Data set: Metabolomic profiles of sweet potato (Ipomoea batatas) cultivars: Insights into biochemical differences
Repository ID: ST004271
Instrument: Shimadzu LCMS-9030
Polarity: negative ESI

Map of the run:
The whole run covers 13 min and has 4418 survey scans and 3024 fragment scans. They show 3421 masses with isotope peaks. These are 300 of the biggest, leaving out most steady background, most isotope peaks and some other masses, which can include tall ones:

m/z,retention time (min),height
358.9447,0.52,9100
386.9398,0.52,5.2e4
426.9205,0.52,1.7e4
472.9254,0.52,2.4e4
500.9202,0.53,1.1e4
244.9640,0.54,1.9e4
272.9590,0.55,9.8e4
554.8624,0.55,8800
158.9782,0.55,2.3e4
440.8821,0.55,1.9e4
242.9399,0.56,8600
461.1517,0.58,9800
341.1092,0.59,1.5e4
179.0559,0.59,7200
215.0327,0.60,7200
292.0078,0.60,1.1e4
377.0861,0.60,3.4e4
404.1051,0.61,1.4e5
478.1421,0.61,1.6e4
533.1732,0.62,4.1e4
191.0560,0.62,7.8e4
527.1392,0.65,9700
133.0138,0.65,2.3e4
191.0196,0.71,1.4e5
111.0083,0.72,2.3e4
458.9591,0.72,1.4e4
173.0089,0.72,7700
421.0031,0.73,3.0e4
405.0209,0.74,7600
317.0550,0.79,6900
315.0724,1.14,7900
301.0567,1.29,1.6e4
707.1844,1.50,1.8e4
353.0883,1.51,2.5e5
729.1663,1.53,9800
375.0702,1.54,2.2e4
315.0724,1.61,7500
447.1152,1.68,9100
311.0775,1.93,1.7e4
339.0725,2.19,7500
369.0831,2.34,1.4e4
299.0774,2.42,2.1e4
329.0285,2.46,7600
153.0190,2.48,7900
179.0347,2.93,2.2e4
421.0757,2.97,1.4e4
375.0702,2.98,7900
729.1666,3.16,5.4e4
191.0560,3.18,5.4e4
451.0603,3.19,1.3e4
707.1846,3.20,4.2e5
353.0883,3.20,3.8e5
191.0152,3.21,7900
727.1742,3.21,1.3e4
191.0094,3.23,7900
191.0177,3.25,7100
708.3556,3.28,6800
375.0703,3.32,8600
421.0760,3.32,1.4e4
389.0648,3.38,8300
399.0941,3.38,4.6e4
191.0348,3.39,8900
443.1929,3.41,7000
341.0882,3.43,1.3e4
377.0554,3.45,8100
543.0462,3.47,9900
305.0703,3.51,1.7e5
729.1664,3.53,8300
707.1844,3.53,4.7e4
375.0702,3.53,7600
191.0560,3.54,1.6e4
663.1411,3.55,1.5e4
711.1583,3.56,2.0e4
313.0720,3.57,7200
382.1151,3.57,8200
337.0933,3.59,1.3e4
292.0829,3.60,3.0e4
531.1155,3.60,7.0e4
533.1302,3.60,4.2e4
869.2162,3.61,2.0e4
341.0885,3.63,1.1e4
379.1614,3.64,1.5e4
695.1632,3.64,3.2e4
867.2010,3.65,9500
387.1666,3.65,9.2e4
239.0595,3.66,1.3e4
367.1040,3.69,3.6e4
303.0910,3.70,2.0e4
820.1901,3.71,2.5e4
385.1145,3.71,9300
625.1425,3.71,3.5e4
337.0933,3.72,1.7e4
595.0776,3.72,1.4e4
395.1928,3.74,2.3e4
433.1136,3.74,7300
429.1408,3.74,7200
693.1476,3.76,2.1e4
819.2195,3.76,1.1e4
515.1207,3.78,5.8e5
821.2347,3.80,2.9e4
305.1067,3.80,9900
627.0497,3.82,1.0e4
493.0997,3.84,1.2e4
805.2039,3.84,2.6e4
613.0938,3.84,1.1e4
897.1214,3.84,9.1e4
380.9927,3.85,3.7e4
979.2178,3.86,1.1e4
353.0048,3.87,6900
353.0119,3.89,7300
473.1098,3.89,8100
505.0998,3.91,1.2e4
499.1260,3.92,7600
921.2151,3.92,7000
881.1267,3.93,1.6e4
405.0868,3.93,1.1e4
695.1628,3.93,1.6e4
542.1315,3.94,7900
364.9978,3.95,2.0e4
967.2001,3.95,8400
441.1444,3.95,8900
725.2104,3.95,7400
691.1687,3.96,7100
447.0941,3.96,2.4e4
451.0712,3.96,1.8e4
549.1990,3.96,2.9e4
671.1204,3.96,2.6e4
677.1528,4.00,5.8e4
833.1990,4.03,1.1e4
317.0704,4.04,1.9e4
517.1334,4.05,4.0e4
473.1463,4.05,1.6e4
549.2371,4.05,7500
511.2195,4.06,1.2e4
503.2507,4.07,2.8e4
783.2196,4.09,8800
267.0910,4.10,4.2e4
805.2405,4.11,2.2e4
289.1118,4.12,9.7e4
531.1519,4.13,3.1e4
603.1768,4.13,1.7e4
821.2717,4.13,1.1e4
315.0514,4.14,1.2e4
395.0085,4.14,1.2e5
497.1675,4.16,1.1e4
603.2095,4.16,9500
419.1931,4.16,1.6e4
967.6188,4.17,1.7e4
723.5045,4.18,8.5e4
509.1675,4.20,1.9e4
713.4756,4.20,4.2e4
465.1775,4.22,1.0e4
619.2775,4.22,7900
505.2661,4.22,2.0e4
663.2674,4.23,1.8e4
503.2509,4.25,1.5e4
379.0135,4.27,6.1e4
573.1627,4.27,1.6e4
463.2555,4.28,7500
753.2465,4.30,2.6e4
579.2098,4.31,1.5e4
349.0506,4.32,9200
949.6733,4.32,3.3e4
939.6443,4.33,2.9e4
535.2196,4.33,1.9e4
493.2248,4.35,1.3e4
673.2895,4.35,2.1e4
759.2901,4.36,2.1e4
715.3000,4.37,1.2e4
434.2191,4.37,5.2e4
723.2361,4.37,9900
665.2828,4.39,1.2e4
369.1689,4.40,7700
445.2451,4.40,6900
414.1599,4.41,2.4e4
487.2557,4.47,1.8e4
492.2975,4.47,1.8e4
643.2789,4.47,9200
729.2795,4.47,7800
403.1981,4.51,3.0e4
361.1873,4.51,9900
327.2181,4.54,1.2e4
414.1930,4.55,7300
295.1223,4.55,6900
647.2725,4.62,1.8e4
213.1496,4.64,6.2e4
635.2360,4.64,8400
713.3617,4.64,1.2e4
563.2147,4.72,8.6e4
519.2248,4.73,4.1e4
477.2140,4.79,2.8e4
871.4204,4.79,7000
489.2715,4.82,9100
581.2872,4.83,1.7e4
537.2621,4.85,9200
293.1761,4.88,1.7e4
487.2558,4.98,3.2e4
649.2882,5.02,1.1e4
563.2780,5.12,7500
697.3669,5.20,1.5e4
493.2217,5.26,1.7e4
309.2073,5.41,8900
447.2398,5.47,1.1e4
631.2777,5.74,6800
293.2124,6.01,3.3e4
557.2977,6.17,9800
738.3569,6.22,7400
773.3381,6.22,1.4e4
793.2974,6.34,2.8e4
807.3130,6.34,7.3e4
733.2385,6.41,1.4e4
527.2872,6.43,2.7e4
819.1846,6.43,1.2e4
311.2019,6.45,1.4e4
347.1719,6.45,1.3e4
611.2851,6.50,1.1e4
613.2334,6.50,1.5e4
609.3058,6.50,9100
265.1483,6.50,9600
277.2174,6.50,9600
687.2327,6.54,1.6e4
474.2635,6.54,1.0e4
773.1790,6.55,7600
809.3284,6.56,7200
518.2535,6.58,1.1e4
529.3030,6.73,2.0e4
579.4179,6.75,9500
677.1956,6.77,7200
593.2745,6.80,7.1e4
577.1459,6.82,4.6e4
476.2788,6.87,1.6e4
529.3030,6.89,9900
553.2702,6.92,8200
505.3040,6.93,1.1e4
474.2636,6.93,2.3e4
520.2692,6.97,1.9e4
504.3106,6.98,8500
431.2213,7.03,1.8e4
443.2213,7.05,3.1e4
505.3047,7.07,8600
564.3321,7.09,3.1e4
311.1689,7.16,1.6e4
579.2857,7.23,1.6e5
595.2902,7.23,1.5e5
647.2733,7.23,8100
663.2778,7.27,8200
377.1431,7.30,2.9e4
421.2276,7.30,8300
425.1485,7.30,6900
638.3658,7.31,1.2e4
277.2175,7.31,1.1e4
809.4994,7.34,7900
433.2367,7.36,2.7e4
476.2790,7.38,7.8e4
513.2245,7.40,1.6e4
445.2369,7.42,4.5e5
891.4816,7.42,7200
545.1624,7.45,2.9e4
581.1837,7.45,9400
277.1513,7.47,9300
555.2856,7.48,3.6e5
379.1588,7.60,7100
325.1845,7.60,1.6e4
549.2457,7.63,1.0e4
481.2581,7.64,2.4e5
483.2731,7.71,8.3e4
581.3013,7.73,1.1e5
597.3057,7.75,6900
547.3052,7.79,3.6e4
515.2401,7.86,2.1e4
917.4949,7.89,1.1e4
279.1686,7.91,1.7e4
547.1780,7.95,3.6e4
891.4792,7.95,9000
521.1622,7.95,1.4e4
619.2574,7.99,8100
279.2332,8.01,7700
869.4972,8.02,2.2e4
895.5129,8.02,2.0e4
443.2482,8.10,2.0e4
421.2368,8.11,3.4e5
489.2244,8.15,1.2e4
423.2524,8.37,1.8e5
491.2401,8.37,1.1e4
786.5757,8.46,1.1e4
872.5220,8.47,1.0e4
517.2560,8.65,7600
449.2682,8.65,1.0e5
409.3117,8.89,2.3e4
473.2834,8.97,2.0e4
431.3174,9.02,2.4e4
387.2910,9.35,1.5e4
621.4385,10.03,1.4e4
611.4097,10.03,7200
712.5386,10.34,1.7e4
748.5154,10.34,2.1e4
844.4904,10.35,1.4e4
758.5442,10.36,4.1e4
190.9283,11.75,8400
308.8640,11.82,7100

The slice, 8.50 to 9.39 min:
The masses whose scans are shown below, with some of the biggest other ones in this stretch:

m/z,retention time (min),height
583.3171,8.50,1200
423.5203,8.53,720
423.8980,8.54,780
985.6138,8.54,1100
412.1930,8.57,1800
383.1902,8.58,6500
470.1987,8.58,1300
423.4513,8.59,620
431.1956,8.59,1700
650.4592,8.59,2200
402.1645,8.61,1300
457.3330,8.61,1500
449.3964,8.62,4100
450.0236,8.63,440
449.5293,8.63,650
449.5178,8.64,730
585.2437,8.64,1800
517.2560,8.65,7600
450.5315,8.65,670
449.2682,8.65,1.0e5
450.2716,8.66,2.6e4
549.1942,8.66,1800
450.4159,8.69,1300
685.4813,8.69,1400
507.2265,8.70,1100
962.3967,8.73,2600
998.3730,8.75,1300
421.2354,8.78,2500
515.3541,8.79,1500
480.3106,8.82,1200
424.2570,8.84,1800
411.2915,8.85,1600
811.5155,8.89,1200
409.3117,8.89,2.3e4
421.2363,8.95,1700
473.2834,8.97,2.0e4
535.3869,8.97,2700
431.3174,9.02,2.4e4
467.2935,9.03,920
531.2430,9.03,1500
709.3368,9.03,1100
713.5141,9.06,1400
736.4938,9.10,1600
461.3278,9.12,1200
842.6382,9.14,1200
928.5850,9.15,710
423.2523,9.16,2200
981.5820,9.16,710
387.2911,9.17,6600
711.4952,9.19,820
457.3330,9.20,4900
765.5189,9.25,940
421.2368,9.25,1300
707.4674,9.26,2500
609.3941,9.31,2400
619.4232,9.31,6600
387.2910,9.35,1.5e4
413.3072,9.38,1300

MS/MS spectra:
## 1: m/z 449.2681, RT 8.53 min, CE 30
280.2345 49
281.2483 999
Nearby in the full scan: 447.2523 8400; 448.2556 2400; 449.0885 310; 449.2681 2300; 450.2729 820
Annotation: C22H42O7P-; most likely C22H43O7P as [M-H]-. No structure assigned. Likely class: Glycerophospholipids. A better scan would help confirm this.
Candidates for C22H43O7P [M-H]-, with the chance of each: 43% CCCCCCCCC=CCCCCCCCC(=O)OCC(O)COP(=O)(O)OC | 15% CCCCCCCCC=CCCCCCCCC(=O)OC(CO)COP(=O)(O)OC | 4% (2-methoxy-3-phosphonooxypropyl) (Z)-octadec-9-enoate, CCCCCCCCC=CCCCCCCCC(=O)OCC(COP(=O)(O)O)OC | 38% not listed
Annotated peaks: 281.2483 C18H33O2-

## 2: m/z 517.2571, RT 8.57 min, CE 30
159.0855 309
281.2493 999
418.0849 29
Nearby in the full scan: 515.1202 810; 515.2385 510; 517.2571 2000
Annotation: Elutes with scan 1, and together they fit one molecule, C22H43O7P, as [M-H]- there and [M-H+HCOONa]- here. The ion is then C23H43NaO9P-.
Annotated peaks: 281.2493 C18H33O2-

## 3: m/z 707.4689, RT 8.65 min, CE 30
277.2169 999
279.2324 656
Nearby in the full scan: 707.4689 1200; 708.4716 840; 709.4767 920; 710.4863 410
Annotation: C40H68O8P-; most likely C40H69O8P as [M-H]-. No structure assigned. Likely class: Glycerophospholipids.
Candidates for C40H69O8P [M-H]-, with the chance of each: 16% CCCCCC=CCC=CCC=CCCCCC(=O)OCC(COP(=O)(O)OC)OC(=O)CCCCCCCC=CCC=CCCCCC (in silico) | 84% not listed
Annotated peaks: 277.2169 C18H29O2- | 279.2324 C18H31O2-

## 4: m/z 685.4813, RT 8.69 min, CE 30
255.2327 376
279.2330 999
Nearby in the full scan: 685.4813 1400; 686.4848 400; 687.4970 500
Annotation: C38H70O8P-; most likely C38H71O8P as [M-H]-. No structure assigned. Likely class: Glycerophospholipids.
Annotated peaks: 255.2327 C16H31O2- | 279.2330 C18H31O2-

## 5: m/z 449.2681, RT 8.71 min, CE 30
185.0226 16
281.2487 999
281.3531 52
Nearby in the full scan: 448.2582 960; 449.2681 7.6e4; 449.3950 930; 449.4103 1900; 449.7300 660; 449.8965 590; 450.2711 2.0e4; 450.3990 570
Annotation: [M-H]- of C22H43O7P; a weak lead is CCCCCCCCC=CCCCCCCCC(=O)OCC(O)COP(=O)(O)OC or something close to it.
Candidates for C22H43O7P [M-H]-, with the chance of each: 34% CCCCCCCCC=CCCCCCCCC(=O)OCC(O)COP(=O)(O)OC | 19% CCCCCCCCC=CCCCCCCCC(=O)OC(CO)COP(=O)(O)OC | 4% (2-methoxy-3-phosphonooxypropyl) (Z)-octadec-9-enoate, CCCCCCCCC=CCCCCCCCC(=O)OCC(COP(=O)(O)O)OC | 43% not listed
Annotated peaks: 281.2487 C18H33O2-

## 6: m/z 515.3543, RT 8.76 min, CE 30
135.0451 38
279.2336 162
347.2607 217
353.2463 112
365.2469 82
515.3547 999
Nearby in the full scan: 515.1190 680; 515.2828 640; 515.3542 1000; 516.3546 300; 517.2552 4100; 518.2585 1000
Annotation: Candidate ion formulas, none certain: C27H51N2O5S-, score 0.14. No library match. The spectrum may be mixed.

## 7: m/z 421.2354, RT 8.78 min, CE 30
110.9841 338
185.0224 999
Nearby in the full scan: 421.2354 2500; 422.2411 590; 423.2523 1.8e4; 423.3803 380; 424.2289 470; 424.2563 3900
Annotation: C20H38O7P-; most likely C20H39O7P as [M-H]-. No structure assigned. Likely class: Glycerophospholipids.
Candidates for C20H39O7P [M-H]-, with the chance of each: 14% CCCCCCC=CCCCCCCCC(=O)OCC(O)COP(=O)(O)OC (in silico) | 86% not listed
Annotated peaks: 185.0224 C4H10O6P-

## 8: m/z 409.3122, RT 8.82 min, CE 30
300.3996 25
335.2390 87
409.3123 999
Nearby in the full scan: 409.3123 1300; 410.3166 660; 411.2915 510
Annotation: C28H41O2-; most likely C28H42O2 as [M-H]-. No structure assigned. A better scan would help confirm this.
Annotated peaks: 335.2390 C24H31O- (C4H10O lost) | 409.3123 precursor

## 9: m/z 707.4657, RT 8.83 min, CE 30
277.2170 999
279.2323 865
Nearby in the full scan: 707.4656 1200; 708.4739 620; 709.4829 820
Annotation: C40H68O8P-; most likely C40H69O8P as [M-H]-. No structure assigned. Likely class: Glycerophospholipids.
Candidates for C40H69O8P [M-H]-, with the chance of each: 16% CCCCCC=CCC=CCC=CCCCCC(=O)OCC(COP(=O)(O)OC)OC(=O)CCCCCCCC=CCC=CCCCCC (in silico) | 84% not listed
Annotated peaks: 277.2170 C18H29O2- | 279.2323 C18H31O2-

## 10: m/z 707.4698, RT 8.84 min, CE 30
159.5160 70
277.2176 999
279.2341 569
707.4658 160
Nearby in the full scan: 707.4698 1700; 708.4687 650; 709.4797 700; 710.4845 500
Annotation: C40H68O8P-; most likely C40H69O8P as [M-H]-. No structure assigned. Likely class: Glycerophospholipids.
Candidates for C40H69O8P [M-H]-, with the chance of each: 16% CCCCCC=CCC=CCC=CCCCCC(=O)OCC(COP(=O)(O)OC)OC(=O)CCCCCCCC=CCC=CCCCCC (in silico) | 84% not listed
Annotated peaks: 277.2176 C18H29O2- | 707.4658 precursor

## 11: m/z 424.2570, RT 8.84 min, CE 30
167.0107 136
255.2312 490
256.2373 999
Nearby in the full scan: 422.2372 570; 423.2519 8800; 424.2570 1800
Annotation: Tentative composition C20H40O7P-. What was isolated is the M+1 isotope of that ion.

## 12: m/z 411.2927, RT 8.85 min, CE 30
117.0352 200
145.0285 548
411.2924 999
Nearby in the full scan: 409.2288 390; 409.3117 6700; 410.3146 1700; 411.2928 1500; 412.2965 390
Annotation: C27H39O3-; most likely C27H40O3 as [M-H]-. No structure assigned. Likely class: Cinnamic acids and derivatives. A better scan would help confirm this.
Candidates for C27H40O3 [M-H]-, with the chance of each: 13% CC(C)CCCC(C)C1CCC2C(OC(=O)C=Cc3cccc(O)c3)CCCC12C | 6% CC(C)CCCC(C)C1CCC2C(OC(=O)C=Cc3ccc(O)cc3)CCCC12C | 5% CC(C)CCCC(C)C1CCC2C(OC(=O)C=Cc3ccccc3O)CCCC12C | 76% not listed
Annotated peaks: 117.0352 C8H5O- | 145.0285 C9H5O2- | 411.2924 precursor

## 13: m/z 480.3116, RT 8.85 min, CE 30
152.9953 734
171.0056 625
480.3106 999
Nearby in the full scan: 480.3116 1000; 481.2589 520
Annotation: [M-H]- of C23H48NO7P; a weak lead is GP-NAE 18:0, CCCCCCCCCCCCCCCCCC(=O)NCCOP(=O)(O)OCC(O)CO or something close to it. Likely class: Glycerophospholipids.
Candidates for C23H48NO7P [M-H]-, with the chance of each: 48% GP-NAE 18:0, CCCCCCCCCCCCCCCCCC(=O)NCCOP(=O)(O)OCC(O)CO | 5% CCCCCCCCCCCCCCCCCC(=O)C(CN)OP(=O)(O)OCC(O)CO | 47% not listed
Annotated peaks: 152.9953 C3H6O5P- | 171.0056 C3H8O6P- | 480.3106 precursor

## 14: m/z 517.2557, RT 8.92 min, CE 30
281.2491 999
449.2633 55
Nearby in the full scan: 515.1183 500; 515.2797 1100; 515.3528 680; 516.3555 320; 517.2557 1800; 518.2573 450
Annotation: This mass peaks at the same time as that of scan 5, and together they fit one molecule, C22H43O7P, as [M-H]- there and [M-H+HCOONa]- here. The ion is then C23H43NaO9P-.
Annotated peaks: 281.2491 C18H33O2-

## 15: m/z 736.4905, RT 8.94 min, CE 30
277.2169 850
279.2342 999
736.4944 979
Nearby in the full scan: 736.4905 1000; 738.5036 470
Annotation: Ion formula C41H71NO8P-; adduct and structure open.

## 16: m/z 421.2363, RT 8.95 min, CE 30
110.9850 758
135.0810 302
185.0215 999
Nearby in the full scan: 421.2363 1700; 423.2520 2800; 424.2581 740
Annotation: C20H38O7P-; most likely C20H39O7P as [M-H]-. No structure assigned. A better scan would help confirm this.
Candidates for C20H39O7P [M-H]-, with the chance of each: 14% CCCCCCC=CCCCCCCCC(=O)OCC(O)COP(=O)(O)OC (in silico) | 86% not listed
Annotated peaks: 110.9850 CH4O4P- | 135.0810 C9H11O- | 185.0215 C4H10O6P-

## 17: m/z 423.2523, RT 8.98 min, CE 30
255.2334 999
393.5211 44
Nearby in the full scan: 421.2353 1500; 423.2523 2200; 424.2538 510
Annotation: C20H40O7P-; most likely C20H41O7P as [M-H]-. No structure assigned. Likely class: Glycerophospholipids. A better scan would help confirm this.
Candidates for C20H41O7P [M-H]-, with the chance of each: 37% CCCCCCCCCCCCCCCC(=O)OCC(O)COP(=O)(O)OC | 3% CCCCCCCCCCCCCCCC(=O)OC(CO)COP(=O)(O)OC (in silico) | 60% not listed
Annotated peaks: 255.2334 C16H31O2-

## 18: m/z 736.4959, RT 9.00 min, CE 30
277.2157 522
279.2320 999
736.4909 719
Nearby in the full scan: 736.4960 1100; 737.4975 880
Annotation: C41H71NO8P-; most likely C41H72NO8P as [M-H]-. No structure assigned. Likely class: Glycerophospholipids.
Annotated peaks: 279.2320 C18H31O2- | 736.4909 precursor

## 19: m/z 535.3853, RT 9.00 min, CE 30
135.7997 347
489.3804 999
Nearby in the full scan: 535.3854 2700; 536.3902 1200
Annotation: Tentative composition C28H55O9-. A better scan would help confirm this.
Annotated peaks: 489.3804 C27H53O7- (CH2O2 lost)

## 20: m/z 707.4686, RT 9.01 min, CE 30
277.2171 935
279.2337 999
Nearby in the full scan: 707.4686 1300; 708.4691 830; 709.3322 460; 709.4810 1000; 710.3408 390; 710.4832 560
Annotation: C40H68O8P-; most likely C40H69O8P as [M-H]-. No structure assigned. Likely class: Glycerophospholipids.
Candidates for C40H69O8P [M-H]-, with the chance of each: 16% CCCCCC=CCC=CCC=CCCCCC(=O)OCC(COP(=O)(O)OC)OC(=O)CCCCCCCC=CCC=CCCCCC (in silico) | 84% not listed
Annotated peaks: 277.2171 C18H29O2- | 279.2337 C18H31O2-

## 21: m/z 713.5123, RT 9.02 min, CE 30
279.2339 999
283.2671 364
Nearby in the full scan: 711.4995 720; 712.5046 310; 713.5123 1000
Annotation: Ion formula C40H74O8P-; adduct and structure open.

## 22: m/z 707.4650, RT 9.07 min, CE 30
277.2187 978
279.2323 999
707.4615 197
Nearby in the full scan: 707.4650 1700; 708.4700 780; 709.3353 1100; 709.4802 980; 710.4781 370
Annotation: C40H68O8P-; most likely C40H69O8P as [M-H]-. No structure assigned. Likely class: Glycerophospholipids.
Candidates for C40H69O8P [M-H]-, with the chance of each: 16% CCCCCC=CCC=CCC=CCCCCC(=O)OCC(COP(=O)(O)OC)OC(=O)CCCCCCCC=CCC=CCCCCC (in silico) | 84% not listed
Annotated peaks: 279.2323 C18H31O2- | 707.4615 precursor

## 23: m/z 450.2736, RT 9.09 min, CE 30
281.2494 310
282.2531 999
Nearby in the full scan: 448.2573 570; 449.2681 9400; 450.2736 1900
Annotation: Ion formula C22H42O7P-; adduct and structure open. What was isolated is the M+1 isotope of that ion.

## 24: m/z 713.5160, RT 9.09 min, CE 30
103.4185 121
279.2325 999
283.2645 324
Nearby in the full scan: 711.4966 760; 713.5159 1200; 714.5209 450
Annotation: Lipid PA 37:2 (C40H75O8P, [M-H]-); chains and positions are not fixed.
Annotated peaks: 279.2325 C18H31O2- | 283.2645 C18H35O2-

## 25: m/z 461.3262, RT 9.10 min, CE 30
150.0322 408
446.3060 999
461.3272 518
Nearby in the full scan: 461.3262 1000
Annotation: Ion formula C28H45O5-; adduct and structure open. A better scan would help confirm this.

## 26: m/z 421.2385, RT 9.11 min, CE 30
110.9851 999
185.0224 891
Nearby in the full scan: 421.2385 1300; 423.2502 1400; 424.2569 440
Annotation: C20H38O7P-; most likely C20H39O7P as [M-H]-. No structure assigned. Likely class: Glycerophospholipids.
Candidates for C20H39O7P [M-H]-, with the chance of each: 14% CCCCCCC=CCCCCCCCC(=O)OCC(O)COP(=O)(O)OC (in silico) | 86% not listed
Annotated peaks: 110.9851 CH4O4P- | 185.0224 C4H10O6P-

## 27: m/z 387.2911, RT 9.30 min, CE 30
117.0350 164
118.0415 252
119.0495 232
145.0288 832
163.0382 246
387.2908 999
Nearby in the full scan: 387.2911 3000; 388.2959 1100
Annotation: [M-H]- of C25H40O3; probably Hexadecyl 3-(4-hydroxyphenyl)prop-2-enoate, CCCCCCCCCCCCCCCCOC(=O)C=Cc1ccc(O)cc1 or a near isomer. Likely class: Cinnamic acids and derivatives.
Annotated peaks: 117.0350 C8H5O- | 118.0415 C8H6O-• | 119.0495 C8H7O- | 145.0288 C9H5O2- | 387.2908 precursor

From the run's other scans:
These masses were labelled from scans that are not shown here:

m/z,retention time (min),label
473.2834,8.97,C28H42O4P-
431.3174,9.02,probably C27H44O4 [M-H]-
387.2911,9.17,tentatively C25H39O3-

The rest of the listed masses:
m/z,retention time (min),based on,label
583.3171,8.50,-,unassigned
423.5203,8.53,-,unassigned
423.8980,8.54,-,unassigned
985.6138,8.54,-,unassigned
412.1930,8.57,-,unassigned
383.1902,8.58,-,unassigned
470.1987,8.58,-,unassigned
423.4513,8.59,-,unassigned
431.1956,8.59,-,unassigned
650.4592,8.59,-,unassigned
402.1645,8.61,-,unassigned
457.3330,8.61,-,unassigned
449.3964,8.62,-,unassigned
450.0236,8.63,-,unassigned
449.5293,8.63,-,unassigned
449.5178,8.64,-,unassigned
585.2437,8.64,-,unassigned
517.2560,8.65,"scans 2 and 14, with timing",probably [M-H+HCOONa]- of the molecule that gives 449.2682 (tentatively CCCCCCCCC=CCCCCCCCC(=O)OCC(O)COP(=O)(O)OC or an isomer)
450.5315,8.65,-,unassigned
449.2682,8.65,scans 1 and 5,"tentatively CCCCCCCCC=CCCCCCCCC(=O)OCC(O)COP(=O)(O)OC or an isomer, C22H43O7P [M-H]-"
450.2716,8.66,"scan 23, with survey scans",probably an isotope peak of 449.2682
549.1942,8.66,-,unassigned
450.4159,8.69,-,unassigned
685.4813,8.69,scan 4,probably C38H71O8P [M-H]-
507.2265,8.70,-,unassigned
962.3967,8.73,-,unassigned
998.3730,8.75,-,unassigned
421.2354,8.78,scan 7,probably C20H39O7P [M-H]-
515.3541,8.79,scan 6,unassigned
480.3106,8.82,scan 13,"tentatively GP-NAE 18:0 or an isomer, C23H48NO7P [M-H]-"
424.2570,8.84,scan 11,perhaps an isotope peak of C20H40O7P-
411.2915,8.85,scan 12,probably C27H40O3 [M-H]-
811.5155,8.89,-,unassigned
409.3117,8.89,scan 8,probably C28H42O2 [M-H]-
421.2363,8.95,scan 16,probably C20H39O7P [M-H]-
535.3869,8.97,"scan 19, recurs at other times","tentatively C28H55O9- (perhaps background, or a peak's tail)"
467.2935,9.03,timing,probably [M+Cl]- of the molecule that gives 431.3174 (C27H44O4)
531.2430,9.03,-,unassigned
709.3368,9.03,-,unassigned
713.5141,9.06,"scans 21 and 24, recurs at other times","PA 37:2, C40H75O8P [M-H]- (perhaps background, or a peak's tail)"
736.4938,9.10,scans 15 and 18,probably C41H72NO8P [M-H]-
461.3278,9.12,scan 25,probably C28H45O5-
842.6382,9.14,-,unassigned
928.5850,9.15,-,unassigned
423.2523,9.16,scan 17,probably C20H41O7P [M-H]-
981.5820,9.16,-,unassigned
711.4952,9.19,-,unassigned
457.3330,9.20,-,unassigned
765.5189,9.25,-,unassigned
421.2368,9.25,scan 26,probably C20H39O7P [M-H]-
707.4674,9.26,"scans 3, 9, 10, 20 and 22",probably C40H69O8P [M-H]-
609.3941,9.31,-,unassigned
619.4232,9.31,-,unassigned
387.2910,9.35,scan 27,"likely Hexadecyl 3-(4-hydroxyphenyl)prop-2-enoate or an isomer, C25H40O3 [M-H]-"
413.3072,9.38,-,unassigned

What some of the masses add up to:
- At 8.65 min, 2 masses probably come from one molecule, tentatively CCCCCCCCC=CCCCCCCCC(=O)OCC(O)COP(=O)(O)OC or an isomer (C22H43O7P): 449.2682 [M-H]- and 517.2560 [M-H+HCOONa]-.
- At 9.02 min, 2 masses probably come from one molecule, C27H44O4: 431.3174 [M-H]- and 467.2935 [M+Cl]-.